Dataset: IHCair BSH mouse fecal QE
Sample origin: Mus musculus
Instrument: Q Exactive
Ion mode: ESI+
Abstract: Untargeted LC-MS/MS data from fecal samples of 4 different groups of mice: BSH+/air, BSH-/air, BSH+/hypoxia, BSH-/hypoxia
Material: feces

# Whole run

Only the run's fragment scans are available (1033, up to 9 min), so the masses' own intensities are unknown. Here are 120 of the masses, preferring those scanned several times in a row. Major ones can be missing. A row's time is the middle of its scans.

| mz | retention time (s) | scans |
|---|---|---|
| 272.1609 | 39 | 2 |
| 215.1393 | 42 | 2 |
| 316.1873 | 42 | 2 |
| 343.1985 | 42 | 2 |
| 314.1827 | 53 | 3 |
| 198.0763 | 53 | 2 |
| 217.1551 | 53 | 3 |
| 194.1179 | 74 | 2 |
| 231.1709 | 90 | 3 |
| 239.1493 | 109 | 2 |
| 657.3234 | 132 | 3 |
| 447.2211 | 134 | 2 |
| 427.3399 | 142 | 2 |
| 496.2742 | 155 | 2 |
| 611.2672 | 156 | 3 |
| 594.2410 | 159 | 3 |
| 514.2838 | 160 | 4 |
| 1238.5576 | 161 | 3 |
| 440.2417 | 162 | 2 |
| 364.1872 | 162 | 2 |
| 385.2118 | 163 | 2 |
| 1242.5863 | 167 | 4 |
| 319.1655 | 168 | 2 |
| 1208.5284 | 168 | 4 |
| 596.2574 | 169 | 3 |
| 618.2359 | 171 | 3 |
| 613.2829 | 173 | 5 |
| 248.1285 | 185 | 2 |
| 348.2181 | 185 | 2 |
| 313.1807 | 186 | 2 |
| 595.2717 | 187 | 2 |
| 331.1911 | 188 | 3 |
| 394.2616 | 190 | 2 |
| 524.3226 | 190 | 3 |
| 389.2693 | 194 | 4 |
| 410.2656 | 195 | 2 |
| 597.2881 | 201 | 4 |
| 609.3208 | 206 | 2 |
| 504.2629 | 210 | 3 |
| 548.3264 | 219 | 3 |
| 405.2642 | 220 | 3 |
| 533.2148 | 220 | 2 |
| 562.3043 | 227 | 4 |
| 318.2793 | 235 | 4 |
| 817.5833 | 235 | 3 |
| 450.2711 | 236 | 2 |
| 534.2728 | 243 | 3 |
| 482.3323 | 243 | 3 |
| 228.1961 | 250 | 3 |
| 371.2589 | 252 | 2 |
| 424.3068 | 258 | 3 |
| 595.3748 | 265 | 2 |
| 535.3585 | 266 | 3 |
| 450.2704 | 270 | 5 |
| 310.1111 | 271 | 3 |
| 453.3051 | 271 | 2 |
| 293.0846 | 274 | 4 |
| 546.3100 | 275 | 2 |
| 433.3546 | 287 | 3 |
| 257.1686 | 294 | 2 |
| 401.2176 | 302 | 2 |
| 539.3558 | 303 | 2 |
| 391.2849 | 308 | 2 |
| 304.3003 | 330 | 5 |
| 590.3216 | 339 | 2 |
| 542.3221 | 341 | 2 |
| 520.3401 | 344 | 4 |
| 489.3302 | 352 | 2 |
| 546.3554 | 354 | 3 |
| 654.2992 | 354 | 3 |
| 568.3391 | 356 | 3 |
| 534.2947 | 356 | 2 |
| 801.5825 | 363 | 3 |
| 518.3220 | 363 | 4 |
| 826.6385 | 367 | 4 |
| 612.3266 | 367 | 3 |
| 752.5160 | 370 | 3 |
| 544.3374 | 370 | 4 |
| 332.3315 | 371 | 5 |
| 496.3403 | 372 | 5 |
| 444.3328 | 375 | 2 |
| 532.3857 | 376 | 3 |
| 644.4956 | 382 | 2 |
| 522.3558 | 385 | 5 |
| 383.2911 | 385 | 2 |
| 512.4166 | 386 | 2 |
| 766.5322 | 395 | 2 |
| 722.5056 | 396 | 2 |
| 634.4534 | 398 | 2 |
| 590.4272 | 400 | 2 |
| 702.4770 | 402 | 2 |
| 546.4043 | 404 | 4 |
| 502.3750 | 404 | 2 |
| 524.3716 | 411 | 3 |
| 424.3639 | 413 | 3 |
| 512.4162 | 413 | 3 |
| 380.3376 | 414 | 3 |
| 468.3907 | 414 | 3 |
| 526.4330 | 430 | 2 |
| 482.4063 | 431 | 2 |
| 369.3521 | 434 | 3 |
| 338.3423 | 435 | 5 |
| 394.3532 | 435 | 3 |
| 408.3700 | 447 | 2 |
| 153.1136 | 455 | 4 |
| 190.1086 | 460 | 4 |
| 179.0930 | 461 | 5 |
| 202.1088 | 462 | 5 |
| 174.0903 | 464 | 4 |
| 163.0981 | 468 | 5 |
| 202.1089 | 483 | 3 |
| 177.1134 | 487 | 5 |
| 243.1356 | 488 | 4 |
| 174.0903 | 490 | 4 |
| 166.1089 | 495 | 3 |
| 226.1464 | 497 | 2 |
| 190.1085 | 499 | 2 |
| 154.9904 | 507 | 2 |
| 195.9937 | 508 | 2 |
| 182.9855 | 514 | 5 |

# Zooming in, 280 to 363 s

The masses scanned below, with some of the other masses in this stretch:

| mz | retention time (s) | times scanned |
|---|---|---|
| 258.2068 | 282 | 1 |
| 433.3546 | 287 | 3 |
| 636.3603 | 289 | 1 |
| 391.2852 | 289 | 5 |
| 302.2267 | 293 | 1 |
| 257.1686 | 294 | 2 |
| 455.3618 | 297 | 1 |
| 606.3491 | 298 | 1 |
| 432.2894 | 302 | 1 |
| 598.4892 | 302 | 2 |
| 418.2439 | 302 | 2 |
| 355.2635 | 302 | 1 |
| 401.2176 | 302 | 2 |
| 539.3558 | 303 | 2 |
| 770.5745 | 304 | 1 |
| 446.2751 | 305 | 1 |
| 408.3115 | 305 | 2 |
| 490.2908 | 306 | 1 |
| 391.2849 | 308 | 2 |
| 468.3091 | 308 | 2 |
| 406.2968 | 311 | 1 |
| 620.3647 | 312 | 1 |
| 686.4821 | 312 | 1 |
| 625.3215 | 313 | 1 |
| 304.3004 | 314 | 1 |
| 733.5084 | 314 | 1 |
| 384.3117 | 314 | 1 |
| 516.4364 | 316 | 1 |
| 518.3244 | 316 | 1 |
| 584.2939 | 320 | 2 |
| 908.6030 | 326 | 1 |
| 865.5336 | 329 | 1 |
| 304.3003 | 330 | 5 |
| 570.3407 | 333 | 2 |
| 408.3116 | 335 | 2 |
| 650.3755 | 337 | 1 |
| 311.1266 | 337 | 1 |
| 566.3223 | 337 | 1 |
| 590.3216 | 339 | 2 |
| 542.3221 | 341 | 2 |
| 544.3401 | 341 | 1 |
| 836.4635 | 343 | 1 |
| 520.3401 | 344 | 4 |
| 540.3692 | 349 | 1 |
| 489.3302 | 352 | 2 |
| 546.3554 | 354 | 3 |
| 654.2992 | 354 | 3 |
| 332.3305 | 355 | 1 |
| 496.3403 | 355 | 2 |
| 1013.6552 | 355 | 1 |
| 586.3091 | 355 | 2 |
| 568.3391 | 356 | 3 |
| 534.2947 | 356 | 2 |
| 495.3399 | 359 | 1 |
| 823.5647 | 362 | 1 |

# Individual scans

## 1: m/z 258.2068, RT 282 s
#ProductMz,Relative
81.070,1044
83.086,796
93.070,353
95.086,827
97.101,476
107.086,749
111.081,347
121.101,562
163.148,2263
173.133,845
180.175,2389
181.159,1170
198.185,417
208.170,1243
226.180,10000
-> C14H28NO3+; most likely C14H27NO3 as [M+H]+. No structure assigned.
Annotated peaks: m/z 81.070 C6H9+ (C8H19NO3 lost); m/z 83.086 C6H11+ (C8H17NO3 lost); m/z 95.086 C7H11+ (C7H17NO3 lost); m/z 97.101 C7H13+ (C7H15NO3 lost); m/z 107.086 C8H11+; m/z 121.101 C9H13+; m/z 163.148 C12H19+; m/z 173.133 C13H17+; m/z 180.175 C12H22N+ (C2H6O3 lost); m/z 181.159 C12H21O+ (C2H7NO2 lost); m/z 198.185 C12H24NO+ (C2H4O2 lost); m/z 208.170 C13H22NO+; m/z 226.180 C13H24NO2+ (CH4O lost)
Candidates for C14H27NO3 [M+H]+, with the chance of each: 9% COC(=O)CCCCCCCCCCCC(N)=O (in silico); 3% 14-amino-14-oxotetradecanoic acid, NC(=O)CCCCCCCCCCCCC(=O)O (in silico); 88% none of these

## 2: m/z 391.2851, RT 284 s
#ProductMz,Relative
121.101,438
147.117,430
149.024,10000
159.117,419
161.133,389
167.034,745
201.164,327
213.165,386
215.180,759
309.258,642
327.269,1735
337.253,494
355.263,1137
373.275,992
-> Likely 12-Ketolithocholic acid, CC(CCC(=O)O)C1CCC2C3CCC4CC(O)CCC4(C)C3CC(=O)C12C or a close isomer (C24H38O4, [M+H]+). Likely class: Steroids and steroid derivatives.
Annotated peaks: m/z 121.101 C9H13+; m/z 147.117 C11H15+; m/z 149.024 C8H5O3+; m/z 159.117 C12H15+; m/z 167.034 C8H7O4+; m/z 215.180 C16H23+ (C8H16O4 lost); m/z 309.258 C23H33+; m/z 327.269 C23H35O+ (CH2O2 + H2O lost); m/z 337.253 C24H33O+ (3 H2O lost); m/z 355.263 C24H35O2+ (2 H2O lost); m/z 373.275 C24H37O3+ (H2O lost)
Candidates for C24H38O4 [M+H]+, with the chance of each: 40% 12-Ketolithocholic acid, CC(CCC(=O)O)C1CCC2C3CCC4CC(O)CCC4(C)C3CC(=O)C12C; 9% 7beta-Hydroxy-12-oxo-5beta-cholan-24-oic Acid, CC(CCC(=O)O)C1CCC2C3C(O)CC4CCCCC4(C)C3CC(=O)C12C; 5% CC12CCC3C(CCC4CC(OC=O)CCC43C)C1CCC2CCCC(=O)O; 46% none of these

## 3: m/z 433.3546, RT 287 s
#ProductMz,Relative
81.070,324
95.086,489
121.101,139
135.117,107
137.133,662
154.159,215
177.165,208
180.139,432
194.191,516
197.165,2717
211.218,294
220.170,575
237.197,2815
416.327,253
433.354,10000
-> C25H45N4O2+; most likely C25H44N4O2 as [M+H]+. No structure assigned.
Annotated peaks: m/z 81.070 C6H9+; m/z 95.086 C7H11+; m/z 121.101 C9H13+; m/z 137.133 C10H17+; m/z 154.159 C10H20N+; m/z 177.165 C13H21+; m/z 180.139 C11H18NO+; m/z 194.191 C13H24N+; m/z 197.165 C11H21N2O+; m/z 211.218 C13H27N2+; m/z 220.170 C14H22NO+; m/z 237.197 C14H25N2O+ (C11H20N2O lost); m/z 416.327 C25H42N3O2+ (NH3 lost); m/z 433.354 precursor

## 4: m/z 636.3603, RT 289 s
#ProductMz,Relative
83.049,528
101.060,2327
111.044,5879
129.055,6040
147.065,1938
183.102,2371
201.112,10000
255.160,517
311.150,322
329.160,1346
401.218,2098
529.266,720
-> C30H54NO13+; most likely C30H50O13 as [M+NH4]+. No structure assigned.
Annotated peaks: m/z 83.049 C5H7O+; m/z 101.060 C5H9O2+; m/z 111.044 C6H7O2+; m/z 129.055 C6H9O3+; m/z 147.065 C6H11O4+; m/z 183.102 C10H15O3+; m/z 201.112 C10H17O4+; m/z 255.160 C14H23O4+; m/z 329.160 C16H25O7+; m/z 401.218 C20H33O8+
Candidates for C30H50O13 [M+NH4]+, with the chance of each: 19% O=C(O)CCCCC(=O)OCCCCOC(=O)CCCCC(=O)OCCCCOC(=O)CCCCC(=O)OCCCCO (in silico); 81% none of these

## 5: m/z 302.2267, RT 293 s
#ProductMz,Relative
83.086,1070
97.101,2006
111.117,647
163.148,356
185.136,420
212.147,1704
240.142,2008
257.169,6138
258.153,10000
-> Losses from the precursor: C2H7N to 257.169. Small ions: 111.117 C8H15+, 97.101 C7H13+, 83.086 C6H11+. No formula scored well. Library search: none.

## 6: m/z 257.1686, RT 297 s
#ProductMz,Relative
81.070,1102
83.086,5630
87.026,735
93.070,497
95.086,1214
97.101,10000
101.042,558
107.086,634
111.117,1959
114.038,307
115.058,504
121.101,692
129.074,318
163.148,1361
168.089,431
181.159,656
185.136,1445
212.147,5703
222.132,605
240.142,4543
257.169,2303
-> Ion formula C13H25N2OS+; adduct and structure open.
Annotated peaks: m/z 81.070 C6H9+ (C7H16N2OS lost); m/z 83.086 C6H11+ (C7H14N2OS lost); m/z 87.026 C4H7S+ (C9H18N2O lost); m/z 93.070 C7H9+ (C6H16N2OS lost); m/z 95.086 C7H11+ (C6H14N2OS lost); m/z 97.101 C7H13+ (C6H12N2OS lost); m/z 101.042 C5H9S+ (C8H16N2O lost); m/z 107.086 C8H11+ (C5H14N2OS lost); m/z 111.117 C8H15+ (C5H10N2OS lost); m/z 115.058 C6H11S+ (C7H14N2O lost); m/z 121.101 C9H13+ (C4H12N2OS lost); m/z 163.148 C12H19+ (CH6N2OS lost); m/z 181.159 C12H21O+ (CH4N2S lost); m/z 185.136 C11H21S+ (C2H4N2O lost); m/z 212.147 C12H22NS+ (CH3NO lost); m/z 222.132 C13H20NS+ (H2O + NH3 lost); m/z 240.142 C13H22NOS+ (NH3 lost); m/z 257.169 precursor

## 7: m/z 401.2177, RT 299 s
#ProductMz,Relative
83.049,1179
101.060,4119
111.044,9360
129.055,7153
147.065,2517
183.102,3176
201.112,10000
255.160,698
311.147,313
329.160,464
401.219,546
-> Ion formula C20H33O8+; adduct and structure open. Likely class: Carboxylic acids and derivatives.
Annotated peaks: m/z 83.049 C5H7O+; m/z 101.060 C5H9O2+; m/z 111.044 C6H7O2+; m/z 129.055 C6H9O3+; m/z 147.065 C6H11O4+; m/z 183.102 C10H15O3+; m/z 201.112 C10H17O4+; m/z 255.160 C14H23O4+ (C6H10O4 lost); m/z 329.160 C16H25O7+ (C4H8O lost); m/z 401.219 precursor

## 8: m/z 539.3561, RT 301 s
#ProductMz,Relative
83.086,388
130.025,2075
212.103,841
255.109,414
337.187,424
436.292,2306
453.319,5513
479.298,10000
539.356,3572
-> Tentative composition C26H47N6O6+.
Annotated peaks: m/z 130.025 C3H4N3O3+; m/z 212.103 C9H14N3O3+; m/z 255.109 C10H15N4O4+; m/z 337.187 C16H25N4O4+; m/z 436.292 C22H38N5O4+ (C4H9NO2 lost); m/z 453.319 C22H41N6O4+ (C4H6O2 lost); m/z 479.298 C23H39N6O5+ (C3H8O lost); m/z 539.356 precursor

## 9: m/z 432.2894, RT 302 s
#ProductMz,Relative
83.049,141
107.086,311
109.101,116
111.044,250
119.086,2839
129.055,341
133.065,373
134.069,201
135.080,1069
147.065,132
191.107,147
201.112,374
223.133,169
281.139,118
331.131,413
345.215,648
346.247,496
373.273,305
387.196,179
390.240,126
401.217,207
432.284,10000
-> Small ions: 135.080 C9H11O+, 129.055 C6H9O3+, 119.086 C9H11+, 111.044 C6H7O2+, 107.086 C8H11+. No formula scored well. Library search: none.

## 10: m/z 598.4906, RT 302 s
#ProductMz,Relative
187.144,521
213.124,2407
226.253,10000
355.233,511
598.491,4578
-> No formula scored well. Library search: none.

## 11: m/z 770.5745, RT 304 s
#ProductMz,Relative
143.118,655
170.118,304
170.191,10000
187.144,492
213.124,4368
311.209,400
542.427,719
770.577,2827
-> Small ions: 170.191 C11H24N+, 143.118 C7H15N2O+. No formula scored well. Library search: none.

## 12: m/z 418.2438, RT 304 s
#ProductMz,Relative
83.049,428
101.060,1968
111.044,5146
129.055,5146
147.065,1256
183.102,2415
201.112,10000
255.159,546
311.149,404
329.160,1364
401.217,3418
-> Ion formula C20H36NO8+; adduct and structure open.
Annotated peaks: m/z 83.049 C5H7O+; m/z 101.060 C5H9O2+; m/z 111.044 C6H7O2+; m/z 129.055 C6H9O3+; m/z 147.065 C6H11O4+; m/z 183.102 C10H15O3+; m/z 201.112 C10H17O4+; m/z 255.159 C14H23O4+ (C6H13NO4 lost); m/z 329.160 C16H25O7+ (C4H11NO lost); m/z 401.217 C20H33O8+ (NH3 lost)

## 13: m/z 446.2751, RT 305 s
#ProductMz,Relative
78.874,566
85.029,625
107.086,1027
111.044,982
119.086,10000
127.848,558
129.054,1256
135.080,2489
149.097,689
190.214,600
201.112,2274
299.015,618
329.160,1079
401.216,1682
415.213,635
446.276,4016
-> Losses from the precursor: C2H7N to 401.216. Formula candidates: C22H40NO8+ 0.74. Under C22H40NO8+: assigned ions: 401.216 C20H33O8+, 329.160 C16H25O7+, 201.112 C10H17O4+, 149.097 C10H13O+, 135.080 C9H11O+, 129.054 C6H9O3+, 119.086 C9H11+, 111.044 C6H7O2+, 107.086 C8H11+, 85.029 C4H5O2+. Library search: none.

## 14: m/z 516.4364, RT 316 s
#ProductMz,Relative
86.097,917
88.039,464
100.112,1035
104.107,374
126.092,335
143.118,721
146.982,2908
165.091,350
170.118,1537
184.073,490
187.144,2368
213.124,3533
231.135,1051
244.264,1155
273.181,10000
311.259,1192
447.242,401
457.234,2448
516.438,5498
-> Small ions: 170.118 C9H16NO2+, 143.118 C7H15N2O+, 100.112 C6H14N+, 86.097 C5H12N+. No formula scored well. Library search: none.

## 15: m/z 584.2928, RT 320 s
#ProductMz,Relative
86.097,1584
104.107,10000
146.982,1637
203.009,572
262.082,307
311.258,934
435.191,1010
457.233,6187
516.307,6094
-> Small ions: 104.107 C5H14NO+, 86.097 C5H12N+. Often a marker: 104.107 (choline), 86.097 (leucine or isoleucine immonium); isomers are possible. No formula scored well. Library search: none.

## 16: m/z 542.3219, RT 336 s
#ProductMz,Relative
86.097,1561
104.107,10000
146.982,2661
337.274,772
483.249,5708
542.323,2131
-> C26H50NNaO7P+; most likely C26H50NO7P as [M+Na]+. No structure assigned.
Annotated peaks: m/z 86.097 C5H12N+; m/z 104.107 C5H14NO+; m/z 146.982 C2H5NaO4P+; m/z 337.274 C21H37O3+; m/z 483.249 C23H41NaO7P+ (C3H9N lost); m/z 542.323 precursor

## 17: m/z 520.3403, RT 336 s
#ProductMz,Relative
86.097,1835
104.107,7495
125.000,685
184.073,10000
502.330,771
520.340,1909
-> Elutes with scan 16, and the two masses fit one molecule, C26H50NO7P, as [M+Na]+ there and [M+H]+ here. [M+H]+ of LPC 18:2, C26H50NO7P (rule-based lipid annotation). Double-bond position and branching are not determined.
Annotated peaks: m/z 86.097 C5H12N+; m/z 104.107 C5H14NO+; m/z 125.000 C2H6O4P+; m/z 184.073 C5H15NO4P+; m/z 502.330 C26H49NO6P+ (H2O lost); m/z 520.340 precursor

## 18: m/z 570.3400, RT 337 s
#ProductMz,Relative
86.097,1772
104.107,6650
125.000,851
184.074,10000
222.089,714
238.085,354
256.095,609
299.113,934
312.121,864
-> Small ions: 104.107 C5H14NO+, 86.097 C5H12N+. Often a marker: 104.107 (choline); isomers are possible. Formula candidates: C26H53NO10P+ 0.49; C31H49NNaO7+ 0.22. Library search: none.

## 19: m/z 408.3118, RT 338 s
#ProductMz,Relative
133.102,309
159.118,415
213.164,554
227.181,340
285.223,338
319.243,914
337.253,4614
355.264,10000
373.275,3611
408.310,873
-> C24H42NO4+; most likely C24H38O4 as [M+NH4]+. No structure assigned.
Annotated peaks: m/z 159.118 C12H15+; m/z 213.164 C16H21+; m/z 319.243 C24H31+; m/z 337.253 C24H33O+; m/z 355.264 C24H35O2+ (2 H2O + NH3 lost); m/z 373.275 C24H37O3+ (H2O + NH3 lost); m/z 408.310 precursor
Candidates for C24H38O4 [M+NH4]+, with the chance of each: 28% 12alpha-hydroxy-3-oxo-5beta-cholan-24-oate, CC(CCC(=O)O)C1CCC2C3CCC4CC(=O)CCC4(C)C3CC(O)C12C; 21% 7alpha-hydroxy-3-oxo-5beta-cholan-24-oate, CC(CCC(=O)O)C1CCC2C3C(O)CC4CC(=O)CCC4(C)C3CCC12C; 3% CC(CCC(=O)O)C1CCC2C3CC(=O)C4CC(O)CCC4(C)C3CCC12C; 48% none of these

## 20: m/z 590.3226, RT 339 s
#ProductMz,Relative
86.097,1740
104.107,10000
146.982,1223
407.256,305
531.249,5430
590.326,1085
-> Tentatively the lipid LPC 22:6 (C30H50NO7P, [M+Na]+).
Annotated peaks: m/z 86.097 C5H12N+; m/z 104.107 C5H14NO+; m/z 146.982 C2H5NaO4P+; m/z 531.249 C27H41NaO7P+ (C3H9N lost); m/z 590.326 precursor

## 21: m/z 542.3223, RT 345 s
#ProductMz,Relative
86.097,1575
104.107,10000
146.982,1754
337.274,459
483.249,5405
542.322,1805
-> Comes out with scan 17, and together they fit one molecule, C26H50NO7P, as [M+H]+ there and [M+Na]+ here. So this ion is probably C26H50NNaO7P+.
Annotated peaks: m/z 86.097 C5H12N+; m/z 104.107 C5H14NO+; m/z 146.982 C2H5NaO4P+; m/z 337.274 C21H37O3+; m/z 483.249 C23H41NaO7P+ (C3H9N lost); m/z 542.322 precursor

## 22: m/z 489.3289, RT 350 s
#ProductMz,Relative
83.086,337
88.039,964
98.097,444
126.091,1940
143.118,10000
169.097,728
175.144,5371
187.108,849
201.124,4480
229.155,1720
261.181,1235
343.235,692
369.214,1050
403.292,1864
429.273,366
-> Small ions: 169.097 C8H13N2O2+, 143.118 C7H15N2O+, 126.091 C7H12NO+, 88.039 C3H6NO2+. Formula candidates: C23H45N4O7+ 0.15. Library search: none.

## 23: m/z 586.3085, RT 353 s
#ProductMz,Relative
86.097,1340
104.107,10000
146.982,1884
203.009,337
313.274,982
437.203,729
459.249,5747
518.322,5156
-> Small ions: 104.107 C5H14NO+, 86.097 C5H12N+. Often a marker: 104.107 (choline); isomers are possible. No formula scored well. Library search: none.

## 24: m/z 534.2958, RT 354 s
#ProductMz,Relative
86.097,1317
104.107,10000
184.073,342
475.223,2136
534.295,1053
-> Probably LPC 16:0, C24H50NO7P, as [M+K]+.
Annotated peaks: m/z 86.097 C5H12N+; m/z 104.107 C5H14NO+; m/z 475.223 C21H41KO7P+ (C3H9N lost); m/z 534.295 precursor

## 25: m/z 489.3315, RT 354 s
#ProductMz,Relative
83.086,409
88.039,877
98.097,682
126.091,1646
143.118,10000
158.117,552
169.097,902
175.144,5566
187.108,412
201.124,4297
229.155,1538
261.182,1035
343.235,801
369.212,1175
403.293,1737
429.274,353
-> Small ions: 169.097 C8H13N2O2+, 143.118 C7H15N2O+, 126.091 C7H12NO+, 98.097 C6H12N+, 88.039 C3H6NO2+. Formula candidates: C28H45N2O5+ 0.20. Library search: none.

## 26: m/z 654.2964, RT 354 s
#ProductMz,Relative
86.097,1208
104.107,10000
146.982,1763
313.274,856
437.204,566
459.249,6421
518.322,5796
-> Small ions: 104.107 C5H14NO+, 86.097 C5H12N+. Often a marker: 104.107 (choline); isomers are possible. No formula scored well. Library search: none.

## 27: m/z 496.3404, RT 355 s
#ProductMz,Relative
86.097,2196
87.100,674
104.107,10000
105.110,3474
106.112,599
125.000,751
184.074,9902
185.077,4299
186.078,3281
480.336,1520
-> Elutes with scan 24, and the two masses fit one molecule, C24H50NO7P, as [M+K]+ there and [M+H]+ here. [M+H]+ of LPC 16:0, C24H50NO7P (rule-based lipid annotation). Branching and the place of the chain on the backbone are not determined.
Annotated peaks: m/z 86.097 C5H12N+; m/z 104.107 C5H14NO+; m/z 125.000 C2H6O4P+; m/z 184.074 C5H15NO4P+

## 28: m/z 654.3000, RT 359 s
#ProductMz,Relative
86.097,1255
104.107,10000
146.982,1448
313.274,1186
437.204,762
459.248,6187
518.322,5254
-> Small ions: 104.107 C5H14NO+, 86.097 C5H12N+. Often a marker: 104.107 (choline); isomers are possible. No formula scored well. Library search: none.

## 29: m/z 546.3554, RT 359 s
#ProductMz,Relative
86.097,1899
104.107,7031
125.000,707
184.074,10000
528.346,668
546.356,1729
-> Level 3: LPC 20:3 | C28H52NO7P | [M+H]+. The chain is known only by its carbons and double bonds.
Annotated peaks: m/z 86.097 C5H12N+; m/z 104.107 C5H14NO+; m/z 125.000 C2H6O4P+; m/z 184.074 C5H15NO4P+; m/z 528.346 C28H51NO6P+ (H2O lost); m/z 546.356 precursor

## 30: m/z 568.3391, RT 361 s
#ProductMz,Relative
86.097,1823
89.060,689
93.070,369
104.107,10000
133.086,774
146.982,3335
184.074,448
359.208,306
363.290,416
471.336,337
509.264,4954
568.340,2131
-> Appears at about the same time as scan 29, and the two masses fit one molecule, C28H52NO7P, as [M+H]+ there and [M+Na]+ here. The ion is then C28H52NNaO7P+.
Annotated peaks: m/z 86.097 C5H12N+; m/z 104.107 C5H14NO+; m/z 146.982 C2H5NaO4P+; m/z 363.290 C23H39O3+; m/z 509.264 C25H43NaO7P+ (C3H9N lost); m/z 568.340 precursor

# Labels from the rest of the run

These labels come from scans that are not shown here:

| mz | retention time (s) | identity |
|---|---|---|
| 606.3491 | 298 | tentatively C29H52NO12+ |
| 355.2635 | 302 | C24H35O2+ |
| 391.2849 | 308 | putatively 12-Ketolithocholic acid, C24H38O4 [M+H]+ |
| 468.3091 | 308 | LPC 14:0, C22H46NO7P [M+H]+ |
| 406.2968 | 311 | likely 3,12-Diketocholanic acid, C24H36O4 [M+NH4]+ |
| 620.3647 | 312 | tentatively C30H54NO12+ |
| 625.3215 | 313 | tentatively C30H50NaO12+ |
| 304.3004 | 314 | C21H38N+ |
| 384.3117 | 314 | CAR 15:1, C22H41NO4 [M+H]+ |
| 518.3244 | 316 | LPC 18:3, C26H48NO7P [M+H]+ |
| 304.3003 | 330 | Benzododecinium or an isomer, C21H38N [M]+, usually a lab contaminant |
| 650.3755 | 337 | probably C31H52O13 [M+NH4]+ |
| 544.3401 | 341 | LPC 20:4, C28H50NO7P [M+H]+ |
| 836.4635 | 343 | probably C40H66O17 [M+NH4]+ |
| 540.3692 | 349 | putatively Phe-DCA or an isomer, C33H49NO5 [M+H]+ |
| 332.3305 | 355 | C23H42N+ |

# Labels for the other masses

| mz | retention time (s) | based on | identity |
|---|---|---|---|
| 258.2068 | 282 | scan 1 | probably C14H27NO3 [M+H]+ |
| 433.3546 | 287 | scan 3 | probably C25H44N4O2 [M+H]+ |
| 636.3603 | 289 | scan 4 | probably C30H50O13 [M+NH4]+ |
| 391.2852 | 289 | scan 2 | likely 12-Ketolithocholic acid or an isomer, C24H38O4 [M+H]+ |
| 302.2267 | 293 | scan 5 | not assigned |
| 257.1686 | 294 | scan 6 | C13H25N2OS+ |
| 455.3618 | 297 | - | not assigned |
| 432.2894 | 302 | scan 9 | not assigned |
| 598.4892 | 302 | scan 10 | not assigned |
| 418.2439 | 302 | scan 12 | C20H36NO8+ |
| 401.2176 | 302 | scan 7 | C20H33O8+ |
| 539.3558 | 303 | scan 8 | tentatively C26H47N6O6+ |
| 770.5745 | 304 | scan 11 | not assigned |
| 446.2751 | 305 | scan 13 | not assigned |
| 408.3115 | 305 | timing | probably [M+NH4]+ of the molecule that gives 391.2849 (putatively 12-Ketolithocholic acid) |
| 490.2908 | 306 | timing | probably [M+Na]+ of the molecule that gives 468.3091 (LPC 14:0) |
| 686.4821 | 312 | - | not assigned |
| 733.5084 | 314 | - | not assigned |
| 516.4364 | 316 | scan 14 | not assigned |
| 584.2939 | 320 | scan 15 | not assigned |
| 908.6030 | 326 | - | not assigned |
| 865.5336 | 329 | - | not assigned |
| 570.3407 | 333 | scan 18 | not assigned |
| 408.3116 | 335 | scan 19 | probably C24H38O4 [M+NH4]+ |
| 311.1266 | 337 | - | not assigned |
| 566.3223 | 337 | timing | probably [M+Na]+ of the molecule that gives 544.3401 (LPC 20:4) |
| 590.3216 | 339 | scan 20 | tentatively LPC 22:6, C30H50NO7P [M+Na]+ |
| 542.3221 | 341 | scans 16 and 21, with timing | probably [M+Na]+ of the molecule that gives 520.3401 (LPC 18:2) |
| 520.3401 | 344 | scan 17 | LPC 18:2, C26H50NO7P [M+H]+ |
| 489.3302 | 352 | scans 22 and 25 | not assigned |
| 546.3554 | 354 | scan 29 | LPC 20:3, C28H52NO7P [M+H]+ |
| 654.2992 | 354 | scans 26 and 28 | not assigned |
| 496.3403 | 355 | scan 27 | LPC 16:0, C24H50NO7P [M+H]+ |
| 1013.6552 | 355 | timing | probably [2M+Na]+ of the molecule that gives 496.3403 (LPC 16:0) |
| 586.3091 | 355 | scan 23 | not assigned |
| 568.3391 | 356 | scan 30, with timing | probably [M+Na]+ of the molecule that gives 546.3554 (LPC 20:3) |
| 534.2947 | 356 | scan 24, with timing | probably [M+K]+ of the molecule that gives 496.3403 (LPC 16:0) |
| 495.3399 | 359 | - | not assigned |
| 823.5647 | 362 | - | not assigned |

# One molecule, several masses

- At 308 s, 2 masses probably come from one molecule, putatively 12-Ketolithocholic acid (C24H38O4): 391.2849 [M+H]+ and 408.3115 [M+NH4]+.
- At 308 s, 2 masses probably come from one molecule, LPC 14:0 (C22H46NO7P): 468.3091 [M+H]+ and 490.2908 [M+Na]+.
- At 341 s, 2 masses probably come from one molecule, LPC 20:4 (C28H50NO7P): 544.3401 [M+H]+ and 566.3223 [M+Na]+.
- At 344 s, 2 masses probably come from one molecule, LPC 18:2 (C26H50NO7P): 520.3401 [M+H]+ and 542.3221 [M+Na]+.
- At 354 s, 2 masses probably come from one molecule, LPC 20:3 (C28H52NO7P): 546.3554 [M+H]+ and 568.3391 [M+Na]+.
- At 355 s, 3 masses probably come from one molecule, LPC 16:0 (C24H50NO7P): 496.3403 [M+H]+, 534.2947 [M+K]+ and 1013.6552 [2M+Na]+.